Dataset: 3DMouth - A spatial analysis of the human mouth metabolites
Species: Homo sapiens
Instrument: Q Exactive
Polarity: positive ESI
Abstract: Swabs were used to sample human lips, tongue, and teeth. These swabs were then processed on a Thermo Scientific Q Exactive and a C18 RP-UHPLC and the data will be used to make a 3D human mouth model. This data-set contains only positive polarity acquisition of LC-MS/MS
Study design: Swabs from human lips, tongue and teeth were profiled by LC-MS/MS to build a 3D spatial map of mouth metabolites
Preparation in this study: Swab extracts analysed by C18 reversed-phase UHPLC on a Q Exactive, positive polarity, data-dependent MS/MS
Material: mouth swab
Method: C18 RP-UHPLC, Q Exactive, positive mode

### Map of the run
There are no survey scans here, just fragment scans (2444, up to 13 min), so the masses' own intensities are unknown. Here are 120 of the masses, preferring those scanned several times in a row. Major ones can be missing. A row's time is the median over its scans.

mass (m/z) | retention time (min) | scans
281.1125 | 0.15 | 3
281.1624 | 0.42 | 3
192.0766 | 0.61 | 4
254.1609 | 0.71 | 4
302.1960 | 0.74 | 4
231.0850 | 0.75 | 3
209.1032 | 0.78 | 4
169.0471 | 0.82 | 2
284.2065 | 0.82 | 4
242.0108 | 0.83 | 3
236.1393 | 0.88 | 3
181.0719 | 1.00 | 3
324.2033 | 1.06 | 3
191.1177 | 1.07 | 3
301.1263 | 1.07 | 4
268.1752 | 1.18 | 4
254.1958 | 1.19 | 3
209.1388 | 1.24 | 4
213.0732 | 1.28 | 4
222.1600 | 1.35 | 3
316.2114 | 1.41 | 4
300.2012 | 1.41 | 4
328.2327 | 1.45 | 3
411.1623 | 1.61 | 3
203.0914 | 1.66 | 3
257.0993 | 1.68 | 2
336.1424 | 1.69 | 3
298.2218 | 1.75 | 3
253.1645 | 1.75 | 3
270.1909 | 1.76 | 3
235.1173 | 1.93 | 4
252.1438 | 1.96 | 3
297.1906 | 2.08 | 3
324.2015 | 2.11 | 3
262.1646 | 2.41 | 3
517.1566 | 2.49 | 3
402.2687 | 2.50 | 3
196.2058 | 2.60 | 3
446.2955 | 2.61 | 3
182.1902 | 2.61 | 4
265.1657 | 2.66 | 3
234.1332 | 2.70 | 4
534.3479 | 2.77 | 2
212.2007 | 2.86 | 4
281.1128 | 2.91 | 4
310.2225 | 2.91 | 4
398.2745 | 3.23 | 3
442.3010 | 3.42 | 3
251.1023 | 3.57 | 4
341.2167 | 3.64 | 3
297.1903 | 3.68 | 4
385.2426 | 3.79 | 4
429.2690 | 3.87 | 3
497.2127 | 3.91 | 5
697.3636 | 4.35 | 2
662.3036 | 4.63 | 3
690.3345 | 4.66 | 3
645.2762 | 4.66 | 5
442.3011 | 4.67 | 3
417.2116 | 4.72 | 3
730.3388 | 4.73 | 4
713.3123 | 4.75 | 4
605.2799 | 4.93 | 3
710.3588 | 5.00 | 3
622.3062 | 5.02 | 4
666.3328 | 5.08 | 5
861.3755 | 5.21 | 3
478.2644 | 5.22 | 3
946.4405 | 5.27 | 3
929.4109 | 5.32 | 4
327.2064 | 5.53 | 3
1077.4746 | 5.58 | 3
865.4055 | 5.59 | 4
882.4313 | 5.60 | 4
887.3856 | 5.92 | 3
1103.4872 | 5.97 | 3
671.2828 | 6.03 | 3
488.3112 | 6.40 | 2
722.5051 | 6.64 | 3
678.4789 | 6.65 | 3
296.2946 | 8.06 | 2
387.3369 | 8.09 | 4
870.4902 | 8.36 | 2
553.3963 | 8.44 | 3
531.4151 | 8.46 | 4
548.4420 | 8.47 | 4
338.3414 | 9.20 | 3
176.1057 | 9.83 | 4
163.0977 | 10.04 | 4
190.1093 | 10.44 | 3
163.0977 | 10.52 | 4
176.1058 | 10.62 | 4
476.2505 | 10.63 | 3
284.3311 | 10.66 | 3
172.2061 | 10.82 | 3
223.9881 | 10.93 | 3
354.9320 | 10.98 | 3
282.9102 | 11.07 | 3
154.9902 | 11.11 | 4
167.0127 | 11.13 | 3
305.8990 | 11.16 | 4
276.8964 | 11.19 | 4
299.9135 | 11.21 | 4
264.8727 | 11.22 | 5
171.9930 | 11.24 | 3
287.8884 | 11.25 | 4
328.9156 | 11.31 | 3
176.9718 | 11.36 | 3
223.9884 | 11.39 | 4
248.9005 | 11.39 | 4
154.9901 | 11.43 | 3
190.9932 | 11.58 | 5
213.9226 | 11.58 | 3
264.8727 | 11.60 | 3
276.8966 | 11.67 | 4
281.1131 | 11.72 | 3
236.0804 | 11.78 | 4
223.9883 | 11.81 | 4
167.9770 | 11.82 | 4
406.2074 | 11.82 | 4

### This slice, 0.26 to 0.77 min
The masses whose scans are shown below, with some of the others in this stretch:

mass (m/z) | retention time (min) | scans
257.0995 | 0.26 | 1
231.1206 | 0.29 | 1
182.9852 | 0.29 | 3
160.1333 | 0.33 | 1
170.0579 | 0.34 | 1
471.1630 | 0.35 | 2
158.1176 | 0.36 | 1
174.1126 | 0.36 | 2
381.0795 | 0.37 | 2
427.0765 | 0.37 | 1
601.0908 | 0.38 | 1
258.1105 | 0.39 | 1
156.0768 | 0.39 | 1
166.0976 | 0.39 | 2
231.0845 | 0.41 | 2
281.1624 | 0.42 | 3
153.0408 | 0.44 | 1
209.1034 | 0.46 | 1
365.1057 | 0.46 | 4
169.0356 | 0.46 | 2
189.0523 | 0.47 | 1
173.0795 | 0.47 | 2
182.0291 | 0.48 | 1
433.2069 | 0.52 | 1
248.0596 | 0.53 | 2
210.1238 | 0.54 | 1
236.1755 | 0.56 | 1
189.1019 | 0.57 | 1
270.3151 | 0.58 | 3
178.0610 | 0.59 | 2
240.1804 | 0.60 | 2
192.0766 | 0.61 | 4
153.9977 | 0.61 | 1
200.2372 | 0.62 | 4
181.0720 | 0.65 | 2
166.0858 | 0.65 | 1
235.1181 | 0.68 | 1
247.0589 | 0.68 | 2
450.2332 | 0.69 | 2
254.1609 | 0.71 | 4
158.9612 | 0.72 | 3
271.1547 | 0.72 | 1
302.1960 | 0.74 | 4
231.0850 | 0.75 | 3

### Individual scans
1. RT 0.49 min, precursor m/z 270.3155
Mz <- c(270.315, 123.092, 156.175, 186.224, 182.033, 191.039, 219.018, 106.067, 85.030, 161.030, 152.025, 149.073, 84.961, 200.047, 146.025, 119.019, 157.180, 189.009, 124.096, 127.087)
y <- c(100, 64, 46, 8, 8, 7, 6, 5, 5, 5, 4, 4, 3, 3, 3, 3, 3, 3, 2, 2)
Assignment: Tentative composition C18H40N+.

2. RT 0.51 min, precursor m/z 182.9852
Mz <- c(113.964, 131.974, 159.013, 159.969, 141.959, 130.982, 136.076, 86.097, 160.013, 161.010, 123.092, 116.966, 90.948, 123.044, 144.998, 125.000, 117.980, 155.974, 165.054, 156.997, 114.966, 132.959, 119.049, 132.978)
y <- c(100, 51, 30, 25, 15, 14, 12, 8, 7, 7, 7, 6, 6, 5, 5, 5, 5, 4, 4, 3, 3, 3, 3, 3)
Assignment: Likely inorganic or metal-containing ion. (p = 0.80)

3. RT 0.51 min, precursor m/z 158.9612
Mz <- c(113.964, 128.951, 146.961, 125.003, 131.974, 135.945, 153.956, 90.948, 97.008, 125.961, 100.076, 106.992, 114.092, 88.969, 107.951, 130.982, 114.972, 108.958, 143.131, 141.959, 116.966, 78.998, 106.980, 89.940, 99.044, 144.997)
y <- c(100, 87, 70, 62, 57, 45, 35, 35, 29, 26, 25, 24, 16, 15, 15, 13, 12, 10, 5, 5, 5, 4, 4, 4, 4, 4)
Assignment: Likely inorganic or metal-containing ion. (p = 0.80)

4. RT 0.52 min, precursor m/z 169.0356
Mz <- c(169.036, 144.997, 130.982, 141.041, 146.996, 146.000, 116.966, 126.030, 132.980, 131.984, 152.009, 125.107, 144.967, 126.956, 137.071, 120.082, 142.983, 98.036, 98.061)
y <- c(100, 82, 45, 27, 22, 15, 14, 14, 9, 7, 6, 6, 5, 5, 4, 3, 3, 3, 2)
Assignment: The ion is C5H5N4O3+.

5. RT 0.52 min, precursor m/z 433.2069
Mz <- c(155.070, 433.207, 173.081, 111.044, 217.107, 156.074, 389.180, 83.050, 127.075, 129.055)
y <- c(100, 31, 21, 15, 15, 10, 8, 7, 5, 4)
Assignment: [M+H]+ of C20H32O10; best candidate, uncertain: 1,4,7,14,17,20-hexaoxacyclohexacosane-8,13,21,26-tetrone, O=C1CCCCC(=O)OCCOCCOC(=O)CCCCC(=O)OCCOCCO1. (p = 0.67). Class: Carboxylic acids and derivatives.
Ranked candidates for C20H32O10 [M+H]+: 0.67 1,4,7,14,17,20-hexaoxacyclohexacosane-8,13,21,26-tetrone, O=C1CCCCC(=O)OCCOCCOC(=O)CCCCC(=O)OCCOCCO1; 0.33 not listed
Annotated peaks: 83.050 C5H7O+; 111.044 C6H7O2+; 127.075 C7H11O2+; 129.055 C6H9O3+; 217.107 C10H17O5+; 389.180 C18H29O9+; 433.207 precursor

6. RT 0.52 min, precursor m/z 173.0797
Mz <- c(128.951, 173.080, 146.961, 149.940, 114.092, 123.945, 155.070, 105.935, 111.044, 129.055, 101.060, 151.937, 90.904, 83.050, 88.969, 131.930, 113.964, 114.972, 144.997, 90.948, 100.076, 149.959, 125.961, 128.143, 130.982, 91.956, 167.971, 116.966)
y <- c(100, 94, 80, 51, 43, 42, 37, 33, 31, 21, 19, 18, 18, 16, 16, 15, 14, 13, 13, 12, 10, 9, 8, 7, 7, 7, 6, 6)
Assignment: The ion is C8H13O4+. A better scan would help confirm this. Much of the strong signal is not assigned to this ion.

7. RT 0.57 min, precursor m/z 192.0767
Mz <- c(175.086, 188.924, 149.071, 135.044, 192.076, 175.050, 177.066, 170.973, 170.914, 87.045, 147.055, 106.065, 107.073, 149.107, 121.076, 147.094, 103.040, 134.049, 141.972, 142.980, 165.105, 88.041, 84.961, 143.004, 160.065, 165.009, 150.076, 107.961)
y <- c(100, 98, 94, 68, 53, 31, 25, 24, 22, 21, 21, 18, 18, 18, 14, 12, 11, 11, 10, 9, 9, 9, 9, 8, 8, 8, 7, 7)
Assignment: Ion C9H10N3O2+, likely [M+H]+ of C9H9N3O2; structure open. (p = 0.87).
Annotated peaks: 87.045 C4H7O2+; 88.041 C3H6NO2+; 106.065 C7H8N+; 121.076 C7H9N2+; 135.044 C8H7O2+; 147.055 C8H7N2O+; 149.071 C8H9N2O+; 175.050 C9H7N2O2+; 192.076 precursor

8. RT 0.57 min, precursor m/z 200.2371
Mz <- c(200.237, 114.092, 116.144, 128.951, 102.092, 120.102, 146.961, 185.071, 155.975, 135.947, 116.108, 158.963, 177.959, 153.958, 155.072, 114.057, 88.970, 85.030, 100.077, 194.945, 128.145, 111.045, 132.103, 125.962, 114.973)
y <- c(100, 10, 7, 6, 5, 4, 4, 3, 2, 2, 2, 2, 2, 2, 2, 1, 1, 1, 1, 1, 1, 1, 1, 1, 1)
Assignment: The ion is C13H30N+. A better scan would help confirm this.

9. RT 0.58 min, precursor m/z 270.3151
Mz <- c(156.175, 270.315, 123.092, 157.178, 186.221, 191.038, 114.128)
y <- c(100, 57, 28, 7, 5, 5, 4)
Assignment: Tentative composition C18H40N+. (p = 0.60).
Ranked candidates for C18H40N [M]+: 0.27 dihexyl(dipropyl)azanium, CCCCCC[N+](CCC)(CCC)CCCCCC; 0.73 not listed
Annotated peaks: 156.175 C10H22N+; 186.221 C12H28N+; 270.315 precursor

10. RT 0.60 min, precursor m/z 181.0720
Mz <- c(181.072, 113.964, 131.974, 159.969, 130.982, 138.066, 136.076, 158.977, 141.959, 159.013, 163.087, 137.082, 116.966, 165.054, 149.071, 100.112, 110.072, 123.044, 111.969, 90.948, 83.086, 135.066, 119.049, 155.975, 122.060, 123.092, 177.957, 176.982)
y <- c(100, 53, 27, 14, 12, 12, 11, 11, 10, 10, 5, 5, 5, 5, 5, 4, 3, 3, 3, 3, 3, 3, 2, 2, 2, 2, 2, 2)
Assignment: Ion C7H9N4O2+, likely [M+H]+ of C7H8N4O2; structure open. Much of the strong signal is not assigned to this ion.

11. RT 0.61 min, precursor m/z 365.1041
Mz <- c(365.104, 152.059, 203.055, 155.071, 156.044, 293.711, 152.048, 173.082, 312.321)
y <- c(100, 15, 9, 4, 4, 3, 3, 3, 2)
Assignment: Tentative composition C12H22NaO11+. A better scan would help confirm this. (p = 0.63)

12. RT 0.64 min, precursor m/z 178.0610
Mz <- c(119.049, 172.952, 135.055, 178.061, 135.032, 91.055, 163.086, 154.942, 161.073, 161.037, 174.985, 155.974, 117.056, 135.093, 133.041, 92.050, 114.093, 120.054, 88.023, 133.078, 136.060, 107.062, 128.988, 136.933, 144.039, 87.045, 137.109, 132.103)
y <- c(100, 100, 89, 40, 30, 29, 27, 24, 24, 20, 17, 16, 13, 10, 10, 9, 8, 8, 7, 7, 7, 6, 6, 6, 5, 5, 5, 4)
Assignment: The ion is C8H8N3O2+.

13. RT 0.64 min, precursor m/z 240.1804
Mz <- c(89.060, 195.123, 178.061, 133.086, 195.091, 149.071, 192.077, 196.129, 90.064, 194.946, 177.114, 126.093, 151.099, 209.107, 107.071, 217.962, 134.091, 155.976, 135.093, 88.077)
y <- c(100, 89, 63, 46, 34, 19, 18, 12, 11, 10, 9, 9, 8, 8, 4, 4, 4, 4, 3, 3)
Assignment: Ion C10H26NO5+, likely [M+NH4]+ of C10H22O5; structure open.

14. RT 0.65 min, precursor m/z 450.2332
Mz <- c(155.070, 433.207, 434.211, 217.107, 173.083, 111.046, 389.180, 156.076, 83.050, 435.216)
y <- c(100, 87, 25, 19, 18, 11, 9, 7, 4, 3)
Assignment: Likely 1,4,7,14,17,20-hexaoxacyclohexacosane-8,13,21,26-tetrone, O=C1CCCCC(=O)OCCOCCOC(=O)CCCCC(=O)OCCOCCO1 (C20H32O10, [M+NH4]+). (p = 0.74). Class: Carboxylic acids and derivatives.
Ranked candidates for C20H32O10 [M+NH4]+: 0.74 1,4,7,14,17,20-hexaoxacyclohexacosane-8,13,21,26-tetrone, O=C1CCCCC(=O)OCCOCCOC(=O)CCCCC(=O)OCCOCCO1; 0.26 not listed
Annotated peaks: 83.050 C5H7O+; 111.046 C6H7O2+; 217.107 C10H17O5+; 389.180 C18H29O9+; 433.207 C20H33O10+

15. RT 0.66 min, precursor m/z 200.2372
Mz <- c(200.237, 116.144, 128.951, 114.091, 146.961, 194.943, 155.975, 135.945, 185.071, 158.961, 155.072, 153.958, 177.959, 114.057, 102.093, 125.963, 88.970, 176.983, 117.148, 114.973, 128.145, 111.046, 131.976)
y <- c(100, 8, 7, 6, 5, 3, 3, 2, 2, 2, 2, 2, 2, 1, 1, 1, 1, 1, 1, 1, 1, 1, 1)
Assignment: Tentative composition C13H30N+. A better scan would help confirm this.

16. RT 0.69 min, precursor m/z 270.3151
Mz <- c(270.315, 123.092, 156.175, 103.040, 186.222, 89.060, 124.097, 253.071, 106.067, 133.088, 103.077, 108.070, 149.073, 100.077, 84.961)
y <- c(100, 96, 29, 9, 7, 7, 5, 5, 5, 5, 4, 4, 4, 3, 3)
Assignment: Tentative composition C18H40N+. A better scan would help confirm this.

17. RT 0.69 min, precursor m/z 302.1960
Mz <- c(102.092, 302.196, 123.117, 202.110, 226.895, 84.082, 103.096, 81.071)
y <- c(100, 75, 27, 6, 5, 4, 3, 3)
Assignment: [M+H]+ of C15H27NO5; best candidate, uncertain: CC1(C)CC(OC(=O)CCC(=O)O)CC(C)(C)N1CCO. (p = 0.65).
Ranked candidates for C15H27NO5 [M+H]+: 0.65 CC1(C)CC(OC(=O)CCC(=O)O)CC(C)(C)N1CCO; 0.05 CC1(C)CC(O)CC(C)(C)N1CCOC(=O)CCC(=O)O; 0.04 CCON1C(C)(C)CC(OC(=O)CCC(=O)O)CC1(C)C; 0.03 CC(O)N1C(C)(C)CC(OC(=O)CCC(=O)O)CC1(C)C; 0.23 not listed
Annotated peaks: 102.092 C5H12NO+; 123.117 C9H15+; 202.110 C9H16NO4+; 302.196 precursor

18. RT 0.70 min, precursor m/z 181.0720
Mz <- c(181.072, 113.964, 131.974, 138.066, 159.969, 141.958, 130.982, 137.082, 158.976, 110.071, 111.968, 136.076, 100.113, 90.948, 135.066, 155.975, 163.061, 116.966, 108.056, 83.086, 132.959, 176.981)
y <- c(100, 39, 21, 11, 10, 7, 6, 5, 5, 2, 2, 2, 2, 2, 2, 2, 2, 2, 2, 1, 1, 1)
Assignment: The ion is C7H9N4O2+.

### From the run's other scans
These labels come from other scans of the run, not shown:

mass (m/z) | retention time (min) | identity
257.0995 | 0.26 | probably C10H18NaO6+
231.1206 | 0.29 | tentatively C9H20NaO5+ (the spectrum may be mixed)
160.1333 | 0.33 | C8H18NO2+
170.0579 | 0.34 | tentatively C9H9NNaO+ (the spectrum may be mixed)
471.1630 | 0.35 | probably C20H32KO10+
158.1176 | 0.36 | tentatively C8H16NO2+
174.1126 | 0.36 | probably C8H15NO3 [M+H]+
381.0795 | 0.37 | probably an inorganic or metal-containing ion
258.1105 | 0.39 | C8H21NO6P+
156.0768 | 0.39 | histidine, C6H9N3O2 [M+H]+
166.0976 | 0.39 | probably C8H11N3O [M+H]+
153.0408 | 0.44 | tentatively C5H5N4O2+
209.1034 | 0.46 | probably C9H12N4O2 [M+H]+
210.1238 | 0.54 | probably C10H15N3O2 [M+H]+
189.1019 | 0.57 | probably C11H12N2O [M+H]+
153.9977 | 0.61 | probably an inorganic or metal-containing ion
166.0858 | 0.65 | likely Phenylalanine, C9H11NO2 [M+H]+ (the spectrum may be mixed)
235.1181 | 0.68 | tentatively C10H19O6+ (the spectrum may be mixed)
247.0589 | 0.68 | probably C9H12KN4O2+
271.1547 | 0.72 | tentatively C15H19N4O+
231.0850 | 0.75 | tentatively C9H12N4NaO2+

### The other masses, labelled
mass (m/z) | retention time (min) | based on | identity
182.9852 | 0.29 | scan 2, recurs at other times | probably an inorganic or metal-containing ion (perhaps background, or a peak's tail)
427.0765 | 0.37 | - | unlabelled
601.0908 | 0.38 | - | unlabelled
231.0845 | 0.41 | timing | probably [M+Na]+ of the molecule that gives 209.1034 (C9H12N4O2)
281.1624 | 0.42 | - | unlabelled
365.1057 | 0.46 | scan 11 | tentatively C12H22NaO11+
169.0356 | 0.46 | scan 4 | probably C5H5N4O3+
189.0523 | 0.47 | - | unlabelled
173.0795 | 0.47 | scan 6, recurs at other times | probably C8H13O4+ (the spectrum may be mixed) (perhaps background, or a peak's tail)
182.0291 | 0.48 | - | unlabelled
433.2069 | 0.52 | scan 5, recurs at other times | tentatively 1,4,7,14,17,20-hexaoxacyclohexacosane-8,13,21,26-tetrone, C20H32O10 [M+H]+, usually a lab contaminant (perhaps background, or a peak's tail)
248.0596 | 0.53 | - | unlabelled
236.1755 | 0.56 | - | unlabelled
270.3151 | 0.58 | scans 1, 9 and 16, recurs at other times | tentatively C18H40N+ (perhaps background, or a peak's tail)
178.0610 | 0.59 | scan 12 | probably C8H8N3O2+
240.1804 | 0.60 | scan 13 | probably C10H22O5 [M+NH4]+
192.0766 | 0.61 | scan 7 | probably C9H9N3O2 [M+H]+
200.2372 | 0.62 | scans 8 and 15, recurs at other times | probably C13H30N+ (perhaps background, or a peak's tail)
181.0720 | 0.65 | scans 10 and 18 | probably C7H8N4O2 [M+H]+ (the spectrum may be mixed)
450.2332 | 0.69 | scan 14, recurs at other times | likely 1,4,7,14,17,20-hexaoxacyclohexacosane-8,13,21,26-tetrone, C20H32O10 [M+NH4]+, usually a lab contaminant (perhaps background, or a peak's tail)
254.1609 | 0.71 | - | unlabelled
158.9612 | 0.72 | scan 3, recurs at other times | probably an inorganic or metal-containing ion (perhaps background, or a peak's tail)
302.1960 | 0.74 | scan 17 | tentatively CC1(C)CC(OC(=O)CCC(=O)O)CC(C)(C)N1CCO, C15H27NO5 [M+H]+, usually a lab contaminant

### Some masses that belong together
- At 0.46 min, 2 masses probably come from one molecule, C9H12N4O2: 209.1034 [M+H]+ and 231.0845 [M+Na]+.